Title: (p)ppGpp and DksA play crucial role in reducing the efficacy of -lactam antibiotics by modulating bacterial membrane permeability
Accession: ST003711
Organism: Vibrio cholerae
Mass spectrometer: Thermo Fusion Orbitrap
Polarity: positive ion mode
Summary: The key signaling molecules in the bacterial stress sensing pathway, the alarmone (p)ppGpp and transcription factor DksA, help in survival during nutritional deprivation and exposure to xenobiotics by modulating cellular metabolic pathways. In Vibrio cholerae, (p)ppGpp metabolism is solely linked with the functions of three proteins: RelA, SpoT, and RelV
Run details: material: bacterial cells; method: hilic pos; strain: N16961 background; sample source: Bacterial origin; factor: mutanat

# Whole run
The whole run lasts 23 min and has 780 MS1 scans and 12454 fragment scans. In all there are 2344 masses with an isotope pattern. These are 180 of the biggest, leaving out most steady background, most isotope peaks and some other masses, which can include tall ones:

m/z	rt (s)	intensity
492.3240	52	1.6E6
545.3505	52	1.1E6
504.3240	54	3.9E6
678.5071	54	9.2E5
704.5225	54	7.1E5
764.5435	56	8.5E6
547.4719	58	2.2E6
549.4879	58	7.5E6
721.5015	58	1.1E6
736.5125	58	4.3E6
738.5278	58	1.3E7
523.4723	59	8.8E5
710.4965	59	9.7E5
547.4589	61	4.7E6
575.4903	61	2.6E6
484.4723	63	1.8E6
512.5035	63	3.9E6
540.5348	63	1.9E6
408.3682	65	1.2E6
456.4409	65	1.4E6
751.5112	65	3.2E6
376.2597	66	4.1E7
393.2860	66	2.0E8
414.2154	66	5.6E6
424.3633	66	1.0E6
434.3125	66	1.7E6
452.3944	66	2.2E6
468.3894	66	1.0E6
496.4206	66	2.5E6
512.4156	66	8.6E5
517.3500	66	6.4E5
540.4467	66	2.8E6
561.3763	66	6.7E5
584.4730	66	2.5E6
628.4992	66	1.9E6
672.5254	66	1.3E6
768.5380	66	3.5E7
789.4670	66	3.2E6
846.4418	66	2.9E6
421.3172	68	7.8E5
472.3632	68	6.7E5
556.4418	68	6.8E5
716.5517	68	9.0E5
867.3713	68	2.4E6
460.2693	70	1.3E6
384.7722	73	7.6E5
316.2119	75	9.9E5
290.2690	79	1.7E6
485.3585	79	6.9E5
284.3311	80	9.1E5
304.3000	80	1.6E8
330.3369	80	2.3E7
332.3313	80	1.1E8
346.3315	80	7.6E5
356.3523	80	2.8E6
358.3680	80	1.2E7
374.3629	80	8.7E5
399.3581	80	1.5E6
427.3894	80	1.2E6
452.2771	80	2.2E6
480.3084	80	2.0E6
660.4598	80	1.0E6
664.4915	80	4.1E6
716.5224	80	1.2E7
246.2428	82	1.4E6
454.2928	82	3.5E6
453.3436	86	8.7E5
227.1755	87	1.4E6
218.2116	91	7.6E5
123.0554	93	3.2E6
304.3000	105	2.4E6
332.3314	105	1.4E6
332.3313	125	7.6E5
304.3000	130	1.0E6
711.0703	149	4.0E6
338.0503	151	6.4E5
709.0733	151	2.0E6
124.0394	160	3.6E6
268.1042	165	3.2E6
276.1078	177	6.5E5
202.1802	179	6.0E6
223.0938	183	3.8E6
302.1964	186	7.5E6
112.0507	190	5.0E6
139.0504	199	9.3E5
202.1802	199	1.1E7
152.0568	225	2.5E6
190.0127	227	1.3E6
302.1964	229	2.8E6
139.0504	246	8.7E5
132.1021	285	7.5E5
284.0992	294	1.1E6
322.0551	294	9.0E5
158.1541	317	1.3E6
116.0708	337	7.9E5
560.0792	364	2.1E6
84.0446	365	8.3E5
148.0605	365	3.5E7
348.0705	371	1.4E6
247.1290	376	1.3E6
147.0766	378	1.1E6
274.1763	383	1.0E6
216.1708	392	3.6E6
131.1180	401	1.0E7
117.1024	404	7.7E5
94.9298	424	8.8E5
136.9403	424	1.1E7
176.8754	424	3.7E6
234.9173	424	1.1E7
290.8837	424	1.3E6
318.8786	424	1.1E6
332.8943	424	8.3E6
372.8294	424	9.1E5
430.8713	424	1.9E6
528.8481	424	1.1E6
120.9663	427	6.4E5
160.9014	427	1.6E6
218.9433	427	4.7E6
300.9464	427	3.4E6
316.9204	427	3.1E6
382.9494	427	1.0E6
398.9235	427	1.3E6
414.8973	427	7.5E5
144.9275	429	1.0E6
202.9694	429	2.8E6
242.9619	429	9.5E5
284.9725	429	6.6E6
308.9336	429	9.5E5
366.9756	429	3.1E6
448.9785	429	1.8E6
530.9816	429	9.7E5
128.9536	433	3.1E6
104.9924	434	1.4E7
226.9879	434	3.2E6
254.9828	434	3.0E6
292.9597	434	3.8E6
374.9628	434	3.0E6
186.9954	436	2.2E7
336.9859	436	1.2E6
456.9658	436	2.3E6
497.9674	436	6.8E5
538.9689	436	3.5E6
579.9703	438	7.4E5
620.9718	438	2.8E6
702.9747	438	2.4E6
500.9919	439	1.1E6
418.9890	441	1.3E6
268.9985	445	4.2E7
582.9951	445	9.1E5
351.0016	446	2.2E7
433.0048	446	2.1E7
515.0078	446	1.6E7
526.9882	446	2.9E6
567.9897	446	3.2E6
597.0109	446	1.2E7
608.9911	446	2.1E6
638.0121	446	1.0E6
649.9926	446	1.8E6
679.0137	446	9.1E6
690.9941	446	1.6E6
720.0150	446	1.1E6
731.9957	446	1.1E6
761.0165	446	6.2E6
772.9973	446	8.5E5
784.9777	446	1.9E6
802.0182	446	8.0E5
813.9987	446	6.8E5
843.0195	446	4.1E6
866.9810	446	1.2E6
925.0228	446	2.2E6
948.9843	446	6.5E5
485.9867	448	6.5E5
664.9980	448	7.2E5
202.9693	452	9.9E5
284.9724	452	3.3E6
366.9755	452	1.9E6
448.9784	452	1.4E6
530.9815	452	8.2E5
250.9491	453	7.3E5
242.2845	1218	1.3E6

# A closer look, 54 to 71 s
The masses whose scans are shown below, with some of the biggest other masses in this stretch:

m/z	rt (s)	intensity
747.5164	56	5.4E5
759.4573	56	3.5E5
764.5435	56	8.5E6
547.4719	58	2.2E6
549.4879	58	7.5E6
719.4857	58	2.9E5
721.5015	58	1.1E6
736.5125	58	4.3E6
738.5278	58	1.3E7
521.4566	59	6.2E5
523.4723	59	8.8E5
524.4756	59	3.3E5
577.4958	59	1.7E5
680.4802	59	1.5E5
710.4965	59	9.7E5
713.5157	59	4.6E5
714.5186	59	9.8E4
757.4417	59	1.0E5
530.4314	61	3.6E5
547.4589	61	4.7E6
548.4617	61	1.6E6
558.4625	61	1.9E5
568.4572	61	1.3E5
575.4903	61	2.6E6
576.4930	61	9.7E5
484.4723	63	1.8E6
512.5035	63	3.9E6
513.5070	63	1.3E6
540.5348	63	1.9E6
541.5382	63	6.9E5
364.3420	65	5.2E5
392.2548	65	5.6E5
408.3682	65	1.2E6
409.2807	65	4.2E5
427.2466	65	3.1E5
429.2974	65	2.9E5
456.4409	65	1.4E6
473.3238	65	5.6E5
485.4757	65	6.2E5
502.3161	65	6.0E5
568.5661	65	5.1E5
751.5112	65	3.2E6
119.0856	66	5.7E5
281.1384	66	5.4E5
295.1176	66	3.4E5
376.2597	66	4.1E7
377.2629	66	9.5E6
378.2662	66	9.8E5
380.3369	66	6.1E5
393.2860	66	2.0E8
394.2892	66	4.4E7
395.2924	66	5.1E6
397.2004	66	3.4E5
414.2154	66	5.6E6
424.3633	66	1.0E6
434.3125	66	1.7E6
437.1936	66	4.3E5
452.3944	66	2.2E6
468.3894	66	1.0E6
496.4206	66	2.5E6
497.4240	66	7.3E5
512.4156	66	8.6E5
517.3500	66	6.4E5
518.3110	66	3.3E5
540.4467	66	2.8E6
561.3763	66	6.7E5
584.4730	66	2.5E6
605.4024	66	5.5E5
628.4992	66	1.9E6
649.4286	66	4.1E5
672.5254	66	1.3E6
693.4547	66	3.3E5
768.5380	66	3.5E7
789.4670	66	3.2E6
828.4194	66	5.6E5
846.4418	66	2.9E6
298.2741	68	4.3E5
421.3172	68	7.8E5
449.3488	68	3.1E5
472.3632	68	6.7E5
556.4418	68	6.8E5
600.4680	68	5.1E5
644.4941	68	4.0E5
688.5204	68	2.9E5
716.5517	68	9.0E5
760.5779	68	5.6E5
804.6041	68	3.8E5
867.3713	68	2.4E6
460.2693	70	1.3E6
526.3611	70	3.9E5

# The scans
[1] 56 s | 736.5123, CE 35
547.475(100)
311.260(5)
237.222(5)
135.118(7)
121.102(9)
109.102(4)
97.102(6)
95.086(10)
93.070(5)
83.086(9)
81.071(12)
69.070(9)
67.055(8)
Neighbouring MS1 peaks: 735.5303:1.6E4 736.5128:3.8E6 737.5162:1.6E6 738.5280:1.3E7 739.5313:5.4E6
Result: phosphatidylglycerol (or its isomer BMP); PG 32:2; C38H71O10P; [M+NH4]+.
Fragment ions:
67.055: C5H7+
69.070: C5H9+
81.071: C6H9+
83.086: C6H11+
93.070: C7H9+
95.086: C7H11+
97.102: C7H13+
109.102: C8H13+
121.102: C9H13+
135.118: C10H15+
237.222: C16H29O+
311.260: C19H35O3+
547.475: C35H63O4+

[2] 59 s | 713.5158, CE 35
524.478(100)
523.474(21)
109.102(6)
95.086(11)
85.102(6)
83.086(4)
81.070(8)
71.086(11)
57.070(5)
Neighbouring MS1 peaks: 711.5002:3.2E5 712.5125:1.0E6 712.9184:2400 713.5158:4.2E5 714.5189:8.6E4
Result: No confident match or formula.

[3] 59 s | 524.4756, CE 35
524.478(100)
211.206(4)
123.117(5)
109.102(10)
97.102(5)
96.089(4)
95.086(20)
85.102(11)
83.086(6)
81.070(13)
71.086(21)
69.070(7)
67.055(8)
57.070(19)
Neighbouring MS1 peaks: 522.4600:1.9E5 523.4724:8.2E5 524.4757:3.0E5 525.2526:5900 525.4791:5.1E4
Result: Best ion formula, uncertain: C33H63O4+.

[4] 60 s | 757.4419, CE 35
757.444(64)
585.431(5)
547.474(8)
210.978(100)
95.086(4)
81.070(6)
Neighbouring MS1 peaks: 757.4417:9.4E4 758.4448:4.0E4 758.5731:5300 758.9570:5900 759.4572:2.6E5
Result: Elutes with scan 1, and the two masses fit one molecule, C38H71O10P, as [M+NH4]+ there and [M+K]+ here. That would make the ion C38H71KO10P+.
Fragment ions:
81.070: C6H9+
95.086: C7H11+
210.978: C3H9KO6P+
547.474: C35H63O4+
757.444: C38H71KO10P+ precursor

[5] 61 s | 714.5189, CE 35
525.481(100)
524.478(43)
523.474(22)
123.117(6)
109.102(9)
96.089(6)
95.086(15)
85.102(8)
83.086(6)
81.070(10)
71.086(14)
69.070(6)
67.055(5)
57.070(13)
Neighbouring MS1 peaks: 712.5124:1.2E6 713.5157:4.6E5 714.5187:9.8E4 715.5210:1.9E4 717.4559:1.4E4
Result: No confident match or formula.

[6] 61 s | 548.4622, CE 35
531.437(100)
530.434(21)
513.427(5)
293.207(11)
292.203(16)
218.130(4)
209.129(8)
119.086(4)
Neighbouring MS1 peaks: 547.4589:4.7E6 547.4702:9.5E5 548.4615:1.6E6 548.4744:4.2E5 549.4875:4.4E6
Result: Best ion formula, uncertain: C32H59N4O3+. The selected precursor is its M+1 isotope peak.

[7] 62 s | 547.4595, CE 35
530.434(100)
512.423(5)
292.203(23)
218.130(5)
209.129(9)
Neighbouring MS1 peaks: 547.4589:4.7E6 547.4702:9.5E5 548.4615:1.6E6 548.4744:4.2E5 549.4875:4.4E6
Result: C32H59N4O3+; most likely C32H55N3O3 as [M+NH4]+. No structure assigned. Confidence 0.82.
Possible structures for C32H55N3O3 [M+NH4]+ (probability):
CCCCCCCCCCCCCCCC(=O)Nc1cc(NC(=O)C(C)(C)C)cc(NC(=O)C(C)(C)C)c1 (in silico): 18%
none of these: 82%
Fragment ions:
209.129: C11H17N2O2+
218.130: C12H16N3O+
292.203: C16H26N3O2+
512.423: C32H54N3O2+ loss of H2O + NH3
530.434: C32H56N3O3+ loss of NH3

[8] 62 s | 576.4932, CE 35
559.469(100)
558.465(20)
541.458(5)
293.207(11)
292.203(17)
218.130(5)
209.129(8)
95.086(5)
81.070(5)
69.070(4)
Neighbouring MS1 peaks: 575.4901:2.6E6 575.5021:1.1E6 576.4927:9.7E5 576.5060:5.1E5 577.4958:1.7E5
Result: Ion formula C34H63N4O3+; adduct and structure open. The selected precursor is its M+1 isotope peak.

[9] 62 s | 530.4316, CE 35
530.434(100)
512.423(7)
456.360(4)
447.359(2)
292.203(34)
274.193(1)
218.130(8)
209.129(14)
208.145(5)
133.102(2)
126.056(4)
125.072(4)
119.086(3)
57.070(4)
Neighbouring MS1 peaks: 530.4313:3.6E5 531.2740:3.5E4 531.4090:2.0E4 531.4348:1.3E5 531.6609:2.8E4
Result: Appears at about the same time as scan 7, and the two masses fit one molecule, C32H55N3O3, as [M+NH4]+ there and [M+H]+ here. The ion is then C32H56N3O3+.
Fragment ions:
57.070: C4H9+
119.086: C9H11+
125.072: C6H9N2O+
126.056: C6H8NO2+
133.102: C10H13+
208.145: C11H18N3O+
209.129: C11H17N2O2+
218.130: C12H16N3O+
274.193: C16H24N3O+
292.203: C16H26N3O2+
447.359: C27H47N2O3+ loss of C5H9N
456.360: C28H46N3O2+ loss of C4H10O
512.423: C32H54N3O2+ loss of H2O
530.434: C32H56N3O3+ precursor

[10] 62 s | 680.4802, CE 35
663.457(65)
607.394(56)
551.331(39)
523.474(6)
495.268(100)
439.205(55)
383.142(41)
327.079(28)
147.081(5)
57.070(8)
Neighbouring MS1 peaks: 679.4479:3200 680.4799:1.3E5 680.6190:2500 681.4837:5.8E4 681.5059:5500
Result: [M+NH4]+ of C42H63O4P, probably Tris(2,4-di-tert-butylphenyl)phosphate, CC(C)(C)c1ccc(OP(=O)(Oc2ccc(C(C)(C)C)cc2C(C)(C)C)Oc2ccc(C(C)(C)C)cc2C(C)(C)C)c(C(C)(C)C)c1. Confidence 0.84.
Possible structures for C42H63O4P [M+NH4]+ (probability):
Tris(2,4-di-tert-butylphenyl)phosphate, CC(C)(C)c1ccc(OP(=O)(Oc2ccc(C(C)(C)C)cc2C(C)(C)C)Oc2ccc(C(C)(C)C)cc2C(C)(C)C)c(C(C)(C)C)c1: 84%
none of these: 16%
Fragment ions:
57.070: C4H9+ (piece *C(C)(C)C)
147.081: C10H11O+
327.079: C18H16O4P+
383.142: C22H24O4P+
439.205: C26H32O4P+
495.268: C30H40O4P+
551.331: C34H48O4P+
607.394: C38H56O4P+ loss of C4H11N
663.457: C42H64O4P+ loss of NH3

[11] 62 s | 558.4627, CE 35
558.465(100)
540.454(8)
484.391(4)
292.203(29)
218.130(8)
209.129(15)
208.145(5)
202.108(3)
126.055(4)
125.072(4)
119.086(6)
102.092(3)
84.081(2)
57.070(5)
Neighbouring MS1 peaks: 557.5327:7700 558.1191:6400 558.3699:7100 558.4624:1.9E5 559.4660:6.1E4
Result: Best ion formula, uncertain: C34H60N3O3+. Confidence 0.51.
Fragment ions:
57.070: C4H9+
84.081: C5H10N+
102.092: C5H12NO+
119.086: C9H11+
125.072: C6H9N2O+
126.055: C6H8NO2+
208.145: C11H18N3O+
209.129: C11H17N2O2+
218.130: C12H16N3O+
292.203: C16H26N3O2+
484.391: C30H50N3O2+ loss of C4H10O
540.454: C34H58N3O2+ loss of H2O
558.465: C34H60N3O3+ precursor

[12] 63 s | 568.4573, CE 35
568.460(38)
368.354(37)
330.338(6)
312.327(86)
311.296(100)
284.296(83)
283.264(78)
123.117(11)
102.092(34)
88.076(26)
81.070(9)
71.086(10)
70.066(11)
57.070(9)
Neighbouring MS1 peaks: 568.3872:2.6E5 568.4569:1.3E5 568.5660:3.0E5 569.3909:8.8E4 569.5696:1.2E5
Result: Best ion formula, uncertain: C33H62NO6+. Confidence 0.60. The spectrum may be mixed.
Fragment ions:
57.070: C4H9+
70.066: C4H8N+
71.086: C5H11+
81.070: C6H9+
88.076: C4H10NO+
102.092: C5H12NO+
123.117: C9H15+
283.264: C18H35O2+
284.296: C18H38NO+
311.296: C20H39O2+
312.327: C20H42NO+
330.338: C20H44NO2+
368.354: C23H46NO2+
568.460: C33H62NO6+ precursor

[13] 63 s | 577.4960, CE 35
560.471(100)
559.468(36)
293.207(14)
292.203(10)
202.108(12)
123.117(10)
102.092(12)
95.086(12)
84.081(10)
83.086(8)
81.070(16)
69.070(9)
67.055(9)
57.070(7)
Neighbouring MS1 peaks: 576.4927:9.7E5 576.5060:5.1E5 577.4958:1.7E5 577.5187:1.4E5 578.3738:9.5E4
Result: Best ion formula, uncertain: C34H63N4O3+. The selected precursor is its M+2 isotope peak. The spectrum may be mixed.

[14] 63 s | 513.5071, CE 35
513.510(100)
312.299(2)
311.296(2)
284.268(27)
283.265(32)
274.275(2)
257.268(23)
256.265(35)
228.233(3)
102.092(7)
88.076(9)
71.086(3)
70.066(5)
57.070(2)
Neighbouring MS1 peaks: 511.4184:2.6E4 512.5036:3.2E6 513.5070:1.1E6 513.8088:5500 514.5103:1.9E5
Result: Best ion formula, uncertain: C32H66NO3+. The selected precursor is its M+1 isotope peak. Confidence 0.73.

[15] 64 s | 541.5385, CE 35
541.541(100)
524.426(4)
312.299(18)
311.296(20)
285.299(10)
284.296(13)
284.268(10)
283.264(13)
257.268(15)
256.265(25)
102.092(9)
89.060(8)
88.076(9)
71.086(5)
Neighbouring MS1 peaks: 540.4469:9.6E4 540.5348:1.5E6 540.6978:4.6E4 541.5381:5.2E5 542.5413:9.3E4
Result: Ion formula C34H70NO3+; adduct and structure open. The selected precursor is its M+1 isotope peak. Confidence 0.93.

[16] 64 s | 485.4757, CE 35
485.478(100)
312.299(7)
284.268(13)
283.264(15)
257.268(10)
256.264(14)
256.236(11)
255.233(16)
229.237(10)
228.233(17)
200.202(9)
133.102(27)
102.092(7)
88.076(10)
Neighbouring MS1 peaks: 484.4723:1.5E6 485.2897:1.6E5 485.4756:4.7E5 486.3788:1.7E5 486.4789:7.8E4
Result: Best ion formula, uncertain: C30H62NO3+. The selected precursor is its M+1 isotope peak. Confidence 0.74.

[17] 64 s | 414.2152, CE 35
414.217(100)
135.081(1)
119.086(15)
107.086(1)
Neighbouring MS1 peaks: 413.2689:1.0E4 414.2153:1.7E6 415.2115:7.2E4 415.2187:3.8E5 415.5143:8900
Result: [M+K]+ of C21H33N3O3; best candidate, uncertain: CC(C)(C)C(=O)Nc1cc(NC(=O)C(C)(C)C)cc(NC(=O)C(C)(C)C)c1. Confidence 0.61. Class: Benzene and substituted derivatives. This ion alone may not settle the call.
Fragment ions:
107.086: C8H11+
119.086: C9H11+
135.081: C9H11O+
414.217: C21H33KN3O3+ precursor

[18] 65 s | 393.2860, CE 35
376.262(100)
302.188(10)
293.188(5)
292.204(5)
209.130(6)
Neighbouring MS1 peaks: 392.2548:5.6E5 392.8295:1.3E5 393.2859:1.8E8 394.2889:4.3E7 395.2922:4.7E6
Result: Comes out with scan 17, and together they fit one molecule, C21H33N3O3, as [M+K]+ there and [M+NH4]+ here. [M+NH4]+ of C21H33N3O3; best candidate, uncertain: CC(C)(C)C(=O)Nc1cc(NC(=O)C(C)(C)C)cc(NC(=O)C(C)(C)C)c1. Confidence 0.66.
Possible structures for C21H33N3O3 [M+NH4]+ (probability):
CC(C)(C)C(=O)Nc1cc(NC(=O)C(C)(C)C)cc(NC(=O)C(C)(C)C)c1: 66%
N-[3,5-bis(2-methylbutanoylamino)phenyl]-2-methylbutanamide, CCC(C)C(=O)Nc1cc(NC(=O)C(C)CC)cc(NC(=O)C(C)CC)c1: 5%
none of these: 29%
Fragment ions:
209.130: C11H17N2O2+
292.204: C16H26N3O2+
293.188: C16H25N2O3+
302.188: C19H26O3+•
376.262: C21H34N3O3+ loss of NH3

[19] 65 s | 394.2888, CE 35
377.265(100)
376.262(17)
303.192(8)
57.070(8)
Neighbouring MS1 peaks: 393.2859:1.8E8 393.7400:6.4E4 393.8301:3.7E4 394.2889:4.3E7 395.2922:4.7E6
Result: Best ion formula, uncertain: C21H37N4O3+. The selected precursor is its M+1 isotope peak.

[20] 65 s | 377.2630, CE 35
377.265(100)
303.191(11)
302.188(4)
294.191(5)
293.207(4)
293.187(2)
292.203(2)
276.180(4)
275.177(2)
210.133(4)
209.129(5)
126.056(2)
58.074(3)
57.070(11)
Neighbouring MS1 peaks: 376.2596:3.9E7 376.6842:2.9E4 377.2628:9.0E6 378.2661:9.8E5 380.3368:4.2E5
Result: Ion formula C21H34N3O3+; adduct and structure open. The selected precursor is its M+1 isotope peak.

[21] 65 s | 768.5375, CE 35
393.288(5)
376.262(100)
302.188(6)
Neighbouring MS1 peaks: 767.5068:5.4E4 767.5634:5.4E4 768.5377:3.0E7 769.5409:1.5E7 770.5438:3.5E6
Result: [2M+NH4]+ of C21H33N3O3; best candidate, uncertain: CC(C)(C)C(=O)Nc1cc(NC(=O)C(C)(C)C)cc(NC(=O)C(C)(C)C)c1. Confidence 0.55. Class: Benzene and substituted derivatives. This ion alone may not settle the call.
Fragment ions:
302.188: C17H24N3O2+
376.262: C21H34N3O3+
393.288: C21H37N4O3+

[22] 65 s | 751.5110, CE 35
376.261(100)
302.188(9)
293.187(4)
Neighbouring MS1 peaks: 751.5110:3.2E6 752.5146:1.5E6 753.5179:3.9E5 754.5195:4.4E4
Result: Comes out with scan 17, and the two masses fit one molecule, C21H33N3O3, as [M+K]+ there and [2M+H]+ here. The ion is then C42H67N6O6+.
Fragment ions:
293.187: C16H25N2O3+
302.188: C17H24N3O2+
376.261: C21H34N3O3+

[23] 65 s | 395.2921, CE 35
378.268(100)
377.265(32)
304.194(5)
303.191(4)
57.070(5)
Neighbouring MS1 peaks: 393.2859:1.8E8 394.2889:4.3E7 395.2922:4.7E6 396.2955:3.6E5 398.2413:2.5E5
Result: Mass differences fit NH3 to 378.268.

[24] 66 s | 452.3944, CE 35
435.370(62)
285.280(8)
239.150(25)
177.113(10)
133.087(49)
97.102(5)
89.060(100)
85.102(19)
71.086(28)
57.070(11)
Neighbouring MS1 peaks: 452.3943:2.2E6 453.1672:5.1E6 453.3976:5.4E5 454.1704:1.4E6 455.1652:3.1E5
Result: [M+NH4]+ of C24H50O6; a weak lead is CCCCCCCCCCCCCCOCCOCCOCCOCCOCCO or something close to it. Confidence 0.55. Class: Organooxygen compounds.
Fragment ions:
57.070: C4H9+
71.086: C5H11+
85.102: C6H13+
97.102: C7H13+
239.150: C10H23O6+
435.370: C24H51O6+ loss of NH3

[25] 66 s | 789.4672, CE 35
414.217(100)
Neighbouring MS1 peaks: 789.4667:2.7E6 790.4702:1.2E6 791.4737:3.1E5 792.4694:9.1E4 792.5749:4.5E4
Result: Appears at about the same time as scan 17, and the two masses fit one molecule, C21H33N3O3, as [M+K]+ there and [2M+K]+ here. So this ion is probably C42H66KN6O6+.

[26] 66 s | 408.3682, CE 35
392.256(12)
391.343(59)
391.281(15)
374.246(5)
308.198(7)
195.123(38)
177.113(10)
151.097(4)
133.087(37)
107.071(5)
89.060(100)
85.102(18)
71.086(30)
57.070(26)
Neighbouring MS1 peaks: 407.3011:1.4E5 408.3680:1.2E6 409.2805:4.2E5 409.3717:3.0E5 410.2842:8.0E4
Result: [M+NH4]+ of C22H46O5; a weak lead is 2-[2-[2-(2-tetradecoxyethoxy)ethoxy]ethoxy]ethanol, CCCCCCCCCCCCCCOCCOCCOCCOCCO or something close to it. Confidence 0.68.
Fragment ions:
57.070: C4H9+
71.086: C5H11+
85.102: C6H13+
107.071: C4H11O3+
151.097: C6H15O4+
195.123: C8H19O5+
391.343: C22H47O5+ loss of NH3

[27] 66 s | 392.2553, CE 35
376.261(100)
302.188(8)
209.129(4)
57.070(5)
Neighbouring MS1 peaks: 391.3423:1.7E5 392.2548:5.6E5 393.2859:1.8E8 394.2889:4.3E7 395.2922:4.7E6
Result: Best ion formula, uncertain: C21H34N3O4+.

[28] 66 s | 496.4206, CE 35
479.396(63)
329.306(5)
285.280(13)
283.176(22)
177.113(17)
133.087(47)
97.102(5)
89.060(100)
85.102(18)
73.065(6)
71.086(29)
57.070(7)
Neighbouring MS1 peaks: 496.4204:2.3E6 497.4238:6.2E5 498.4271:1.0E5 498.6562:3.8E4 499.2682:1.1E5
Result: [M+NH4]+ of C26H54O7; a weak lead is 3,6,9,12,15,18-Hexaoxadotriacontan-1-ol, CCCCCCCCCCCCCCOCCOCCOCCOCCOCCOCCO or something close to it. Confidence 0.57. Class: Organooxygen compounds.
Fragment ions:
57.070: C4H9+
71.086: C5H11+
73.065: C4H9O+
85.102: C6H13+
97.102: C7H13+
283.176: C12H27O7+
479.396: C26H55O7+ loss of NH3

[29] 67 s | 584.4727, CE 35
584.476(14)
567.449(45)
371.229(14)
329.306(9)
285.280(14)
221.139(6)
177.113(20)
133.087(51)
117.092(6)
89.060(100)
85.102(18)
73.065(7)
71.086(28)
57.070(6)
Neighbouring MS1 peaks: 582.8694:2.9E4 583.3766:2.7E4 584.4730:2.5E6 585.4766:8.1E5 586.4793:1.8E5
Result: [M+NH4]+ of C30H62O9; a weak lead is CCCCCCCCCCCCCCOCCOCCOCCOCCOCCOCCOCCOCCO or something close to it. Confidence 0.69.
Fragment ions:
57.070: C4H9+
71.086: C5H11+
73.065: C4H9O+
85.102: C6H13+
89.060: C4H9O2+
117.092: C6H13O2+
133.087: C6H13O3+
177.113: C8H17O4+
221.139: C10H21O5+
285.280: C18H37O2+
371.229: C16H35O9+
567.449: C30H63O9+ loss of NH3
584.476: C30H66NO9+ precursor

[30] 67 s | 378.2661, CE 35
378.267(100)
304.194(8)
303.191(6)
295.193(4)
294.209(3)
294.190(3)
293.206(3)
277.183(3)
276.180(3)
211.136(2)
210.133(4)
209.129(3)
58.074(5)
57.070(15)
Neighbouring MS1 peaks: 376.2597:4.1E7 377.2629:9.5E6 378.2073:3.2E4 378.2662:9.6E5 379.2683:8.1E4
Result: [M+H]+ of C21H33N3O3; best candidate, uncertain: CC(C)(C)C(=O)Nc1cc(NC(=O)C(C)(C)C)cc(NC(=O)C(C)(C)C)c1. The selected precursor is its M+2 isotope peak. Confidence 0.62.

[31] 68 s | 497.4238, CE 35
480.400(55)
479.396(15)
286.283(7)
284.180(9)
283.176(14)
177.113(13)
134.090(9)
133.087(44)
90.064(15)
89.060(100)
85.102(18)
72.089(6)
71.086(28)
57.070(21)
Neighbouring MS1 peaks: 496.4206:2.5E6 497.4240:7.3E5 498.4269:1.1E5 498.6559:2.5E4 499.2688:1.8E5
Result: [M+NH4]+ of C26H54O7; a weak lead is 3,6,9,12,15,18-Hexaoxadotriacontan-1-ol, CCCCCCCCCCCCCCOCCOCCOCCOCCOCCOCCO or something close to it. Confidence 0.53. Class: Organooxygen compounds. The selected precursor is its M+1 isotope peak.

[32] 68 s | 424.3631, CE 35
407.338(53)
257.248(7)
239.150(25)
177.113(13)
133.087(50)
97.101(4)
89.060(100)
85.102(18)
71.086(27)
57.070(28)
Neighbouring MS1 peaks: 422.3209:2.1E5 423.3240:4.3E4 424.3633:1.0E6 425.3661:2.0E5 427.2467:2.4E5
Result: Likely Laureth-5, CCCCCCCCCCCCOCCOCCOCCOCCOCCO or a close isomer (C22H46O6, [M+NH4]+). Confidence 0.75. Class: Organooxygen compounds.
Fragment ions:
57.070: C4H9+
71.086: C5H11+
85.102: C6H13+
97.101: C7H13+
239.150: C10H23O6+
407.338: C22H47O6+ loss of NH3

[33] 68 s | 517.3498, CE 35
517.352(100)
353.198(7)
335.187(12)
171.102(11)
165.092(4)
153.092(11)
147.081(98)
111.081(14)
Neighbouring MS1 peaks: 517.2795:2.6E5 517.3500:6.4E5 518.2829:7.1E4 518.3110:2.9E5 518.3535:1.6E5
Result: Elutes with scan 28, and together they fit one molecule, C26H54O7, as [M+NH4]+ there and [M+K]+ here. [M+K]+ of C26H54O7; a weak lead is 3,6,9,12,15,18-Hexaoxadotriacontan-1-ol, CCCCCCCCCCCCCCOCCOCCOCCOCCOCCOCCO or something close to it. Confidence 0.53. Class: Organooxygen compounds. This ion alone may not settle the call.
Fragment ions:
111.081: C7H11O+
147.081: C10H11O+
153.092: C9H13O2+
165.092: C10H13O2+
171.102: C9H15O3+
517.352: C26H54KO7+ precursor

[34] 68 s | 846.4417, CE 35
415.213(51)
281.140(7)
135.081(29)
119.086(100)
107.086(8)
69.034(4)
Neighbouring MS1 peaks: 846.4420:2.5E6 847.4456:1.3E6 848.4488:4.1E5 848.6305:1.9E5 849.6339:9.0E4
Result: Best ion formula, uncertain: C48H64NO12+. This ion alone may not settle the call. Confidence 0.58.
Fragment ions:
69.034: C4H5O+
107.086: C8H11+
119.086: C9H11+
135.081: C9H11O+
281.140: C15H21O5+
415.213: C24H31O6+

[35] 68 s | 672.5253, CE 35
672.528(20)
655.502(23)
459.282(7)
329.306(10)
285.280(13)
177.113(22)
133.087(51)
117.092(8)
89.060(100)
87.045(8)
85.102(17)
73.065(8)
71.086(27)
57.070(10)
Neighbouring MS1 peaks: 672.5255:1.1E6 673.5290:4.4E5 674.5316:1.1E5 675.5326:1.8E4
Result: [M+NH4]+ of C34H70O11; a weak lead is CCCCCCCCCCCCCCOCCOCCOCCOCCOCCOCCOCCOCCOCCOCCO or something close to it. Confidence 0.58.
Fragment ions:
57.070: C4H9+
71.086: C5H11+
73.065: C4H9O+
85.102: C6H13+
87.045: C4H7O2+
89.060: C4H9O2+
117.092: C6H13O2+
133.087: C6H13O3+
177.113: C8H17O4+
285.280: C18H37O2+
329.306: C20H41O3+
459.282: C20H43O11+
655.502: C34H71O11+ loss of NH3
672.528: C34H74NO11+ precursor

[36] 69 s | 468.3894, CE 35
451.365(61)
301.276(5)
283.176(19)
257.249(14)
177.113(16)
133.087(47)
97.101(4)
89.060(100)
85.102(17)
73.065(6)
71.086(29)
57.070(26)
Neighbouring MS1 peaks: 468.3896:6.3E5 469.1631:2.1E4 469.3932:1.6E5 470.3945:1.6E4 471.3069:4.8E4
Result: [M+NH4]+ of C24H50O7; a weak lead is Hexaethylene glycol monododecyl ether, CCCCCCCCCCCCOCCOCCOCCOCCOCCOCCO or something close to it. Confidence 0.57. Class: Organooxygen compounds.
Fragment ions:
57.070: C4H9+
71.086: C5H11+
73.065: C4H9O+
85.102: C6H13+
97.101: C7H13+
257.249: C16H33O2+
283.176: C12H27O7+
451.365: C24H51O7+ loss of NH3

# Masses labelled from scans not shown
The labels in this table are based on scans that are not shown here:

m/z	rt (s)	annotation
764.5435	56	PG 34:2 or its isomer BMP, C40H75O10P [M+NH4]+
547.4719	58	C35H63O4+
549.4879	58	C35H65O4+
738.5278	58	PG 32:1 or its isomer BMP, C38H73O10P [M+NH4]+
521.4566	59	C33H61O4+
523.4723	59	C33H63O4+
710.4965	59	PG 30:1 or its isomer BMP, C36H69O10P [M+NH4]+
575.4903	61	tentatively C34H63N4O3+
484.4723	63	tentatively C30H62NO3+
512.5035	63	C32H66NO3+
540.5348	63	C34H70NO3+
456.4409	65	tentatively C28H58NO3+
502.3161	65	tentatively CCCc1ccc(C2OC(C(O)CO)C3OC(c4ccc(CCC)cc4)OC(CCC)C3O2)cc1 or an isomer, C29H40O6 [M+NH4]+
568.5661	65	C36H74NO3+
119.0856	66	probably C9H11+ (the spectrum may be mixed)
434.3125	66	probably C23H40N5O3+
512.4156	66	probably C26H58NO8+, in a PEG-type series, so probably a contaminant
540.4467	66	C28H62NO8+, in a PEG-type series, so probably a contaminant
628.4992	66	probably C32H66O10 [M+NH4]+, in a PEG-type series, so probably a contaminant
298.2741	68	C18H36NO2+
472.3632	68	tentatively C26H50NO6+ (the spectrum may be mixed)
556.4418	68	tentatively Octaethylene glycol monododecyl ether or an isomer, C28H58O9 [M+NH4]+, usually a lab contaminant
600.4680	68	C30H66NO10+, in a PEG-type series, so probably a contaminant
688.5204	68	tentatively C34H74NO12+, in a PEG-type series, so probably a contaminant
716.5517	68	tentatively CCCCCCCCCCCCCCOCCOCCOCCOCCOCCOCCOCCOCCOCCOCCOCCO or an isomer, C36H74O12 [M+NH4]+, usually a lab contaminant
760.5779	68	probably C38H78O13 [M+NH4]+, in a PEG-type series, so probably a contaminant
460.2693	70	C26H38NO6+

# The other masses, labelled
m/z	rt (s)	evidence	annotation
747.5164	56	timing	probably [M+H]+ of the molecule that gives 764.5435 (PG 34:2 or its isomer BMP)
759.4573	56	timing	probably [M+K]+ of the molecule that gives 738.5278 (PG 32:1 or its isomer BMP)
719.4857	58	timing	probably [M+H]+ of the molecule that gives 736.5125 (PG 32:2 or its isomer BMP)
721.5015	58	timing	probably [M+H]+ of the molecule that gives 738.5278 (PG 32:1 or its isomer BMP)
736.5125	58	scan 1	PG 32:2 or its isomer BMP, C38H71O10P [M+NH4]+
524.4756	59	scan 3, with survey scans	probably an isotope peak of 523.4723
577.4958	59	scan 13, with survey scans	probably an isotope peak of 575.4903
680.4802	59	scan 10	likely Tris(2,4-di-tert-butylphenyl)phosphate, C42H63O4P [M+NH4]+, usually a lab contaminant
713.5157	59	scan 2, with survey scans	probably an isotope peak of 712.5123
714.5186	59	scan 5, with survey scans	probably an isotope peak of 712.5123
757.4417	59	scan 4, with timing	probably [M+K]+ of the molecule that gives 736.5125 (PG 32:2 or its isomer BMP)
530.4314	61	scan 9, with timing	probably [M+H]+ of the molecule that gives 547.4589 (C32H55N3O3)
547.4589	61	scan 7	probably C32H55N3O3 [M+NH4]+
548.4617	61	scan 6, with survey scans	probably an isotope peak of 547.4589
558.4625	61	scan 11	tentatively C34H60N3O3+
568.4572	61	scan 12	tentatively C33H62NO6+ (the spectrum may be mixed)
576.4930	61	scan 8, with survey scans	probably an isotope peak of 575.4903
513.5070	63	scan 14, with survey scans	probably an isotope peak of 512.5035
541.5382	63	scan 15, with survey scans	probably an isotope peak of 540.5348
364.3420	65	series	probably a PEG-type polymer or detergent, in a series 44.026 Da apart in neutral mass
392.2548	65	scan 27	tentatively C21H34N3O4+
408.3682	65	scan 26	tentatively 2-[2-[2-(2-tetradecoxyethoxy)ethoxy]ethoxy]ethanol or an isomer, C22H46O5 [M+NH4]+, usually a lab contaminant
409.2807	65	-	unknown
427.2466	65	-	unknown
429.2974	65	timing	probably [M+K]+ of the molecule that gives 408.3682 (C22H46O5), usually a lab contaminant
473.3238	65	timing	probably [M+K]+ of the molecule that gives 452.3944 (tentatively CCCCCCCCCCCCCCOCCOCCOCCOCCOCCO or an isomer), usually a lab contaminant
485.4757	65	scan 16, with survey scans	probably an isotope peak of 484.4723
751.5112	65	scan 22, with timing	probably [2M+H]+ of the molecule that gives 393.2860 (C21H33N3O3), usually a lab contaminant
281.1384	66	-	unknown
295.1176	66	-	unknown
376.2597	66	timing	probably [M+H]+ of the molecule that gives 393.2860 (C21H33N3O3), usually a lab contaminant
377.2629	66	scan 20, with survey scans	probably an isotope peak of 376.2597
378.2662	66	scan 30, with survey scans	probably an isotope peak of 376.2597
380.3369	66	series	probably a PEG-type polymer or detergent, in a series 44.026 Da apart in neutral mass
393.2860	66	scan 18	tentatively CC(C)(C)C(=O)Nc1cc(NC(=O)C(C)(C)C)cc(NC(=O)C(C)(C)C)c1, C21H33N3O3 [M+NH4]+, usually a lab contaminant
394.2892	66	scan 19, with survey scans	probably an isotope peak of 393.2860
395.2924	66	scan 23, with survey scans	probably an isotope peak of 393.2860
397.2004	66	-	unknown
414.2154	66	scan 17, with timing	probably [M+K]+ of the molecule that gives 393.2860 (C21H33N3O3), usually a lab contaminant
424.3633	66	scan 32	likely Laureth-5 or an isomer, C22H46O6 [M+NH4]+, usually a lab contaminant
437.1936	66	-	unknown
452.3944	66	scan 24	tentatively CCCCCCCCCCCCCCOCCOCCOCCOCCOCCO or an isomer, C24H50O6 [M+NH4]+, usually a lab contaminant
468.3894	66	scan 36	tentatively Hexaethylene glycol monododecyl ether or an isomer, C24H50O7 [M+NH4]+, usually a lab contaminant
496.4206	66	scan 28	tentatively 3,6,9,12,15,18-Hexaoxadotriacontan-1-ol or an isomer, C26H54O7 [M+NH4]+, usually a lab contaminant
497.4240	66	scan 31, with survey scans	probably an isotope peak of 496.4206
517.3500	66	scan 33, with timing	probably [M+K]+ of the molecule that gives 496.4206 (tentatively 3,6,9,12,15,18-Hexaoxadotriacontan-1-ol or an isomer), usually a lab contaminant
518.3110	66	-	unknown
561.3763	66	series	probably a PEG-type polymer or detergent, in a series 44.026 Da apart in neutral mass
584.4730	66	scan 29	tentatively CCCCCCCCCCCCCCOCCOCCOCCOCCOCCOCCOCCOCCO or an isomer, C30H62O9 [M+NH4]+, usually a lab contaminant
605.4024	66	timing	probably [M+K]+ of the molecule that gives 584.4730 (tentatively CCCCCCCCCCCCCCOCCOCCOCCOCCOCCOCCOCCOCCO or an isomer), usually a lab contaminant
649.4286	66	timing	probably [M+K]+ of the molecule that gives 628.4992 (C32H66O10), in a PEG-type series, so probably a contaminant
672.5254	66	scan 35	tentatively CCCCCCCCCCCCCCOCCOCCOCCOCCOCCOCCOCCOCCOCCOCCO or an isomer, C34H70O11 [M+NH4]+, usually a lab contaminant
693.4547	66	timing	probably [M+K]+ of the molecule that gives 672.5254 (C34H70O11), usually a lab contaminant
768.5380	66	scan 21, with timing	probably [2M+NH4]+ of the molecule that gives 393.2860 (C21H33N3O3), usually a lab contaminant
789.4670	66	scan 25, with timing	probably [2M+K]+ of the molecule that gives 393.2860 (C21H33N3O3), usually a lab contaminant
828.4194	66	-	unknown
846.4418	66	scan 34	tentatively C48H64NO12+
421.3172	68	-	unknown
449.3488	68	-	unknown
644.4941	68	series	probably a PEG-type polymer or detergent, in a series 44.026 Da apart in neutral mass
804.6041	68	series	probably a PEG-type polymer or detergent, in a series 44.026 Da apart in neutral mass
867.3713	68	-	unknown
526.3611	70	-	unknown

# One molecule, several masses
- At 56 s, 2 masses probably come from one molecule, PG 34:2 or its isomer BMP (C40H75O10P): 764.5435 [M+NH4]+ and 747.5164 [M+H]+.
- At 58 s, 3 masses probably come from one molecule, PG 32:2 or its isomer BMP (C38H71O10P): 736.5125 [M+NH4]+, 719.4857 [M+H]+ and 757.4417 [M+K]+.
- At 58 s, 3 masses probably come from one molecule, PG 32:1 or its isomer BMP (C38H73O10P): 738.5278 [M+NH4]+, 721.5015 [M+H]+ and 759.4573 [M+K]+.
- At 61 s, 2 masses probably come from one molecule, C32H55N3O3: 547.4589 [M+NH4]+ and 530.4314 [M+H]+.
- At 65 s, 2 masses probably come from one molecule, tentatively 2-[2-[2-(2-tetradecoxyethoxy)ethoxy]ethoxy]ethanol or an isomer (C22H46O5), usually a lab contaminant: 408.3682 [M+NH4]+ and 429.2974 [M+K]+.
- At 66 s, 6 masses probably come from one molecule, tentatively CC(C)(C)C(=O)Nc1cc(NC(=O)C(C)(C)C)cc(NC(=O)C(C)(C)C)c1 (C21H33N3O3), usually a lab contaminant: 393.2860 [M+NH4]+, 376.2597 [M+H]+, 414.2154 [M+K]+, 751.5112 [2M+H]+, 768.5380 [2M+NH4]+ and 789.4670 [2M+K]+.
- At 66 s, 2 masses probably come from one molecule, tentatively 3,6,9,12,15,18-Hexaoxadotriacontan-1-ol or an isomer (C26H54O7), usually a lab contaminant: 496.4206 [M+NH4]+ and 517.3500 [M+K]+.
- At 66 s, 2 masses probably come from one molecule, tentatively CCCCCCCCCCCCCCOCCOCCOCCOCCOCCOCCOCCOCCO or an isomer (C30H62O9), usually a lab contaminant: 584.4730 [M+NH4]+ and 605.4024 [M+K]+.
- At 66 s, 2 masses probably come from one molecule, tentatively CCCCCCCCCCCCCCOCCOCCOCCOCCOCCO or an isomer (C24H50O6), usually a lab contaminant: 452.3944 [M+NH4]+ and 473.3238 [M+K]+.
- At 66 s, 2 masses probably come from one molecule, tentatively CCCCCCCCCCCCCCOCCOCCOCCOCCOCCOCCOCCOCCOCCOCCO or an isomer (C34H70O11), usually a lab contaminant: 672.5254 [M+NH4]+ and 693.4547 [M+K]+.
- At 66 s, 2 masses probably come from one molecule, C32H66O10, in a PEG-type series, so probably a contaminant: 628.4992 [M+NH4]+ and 649.4286 [M+K]+.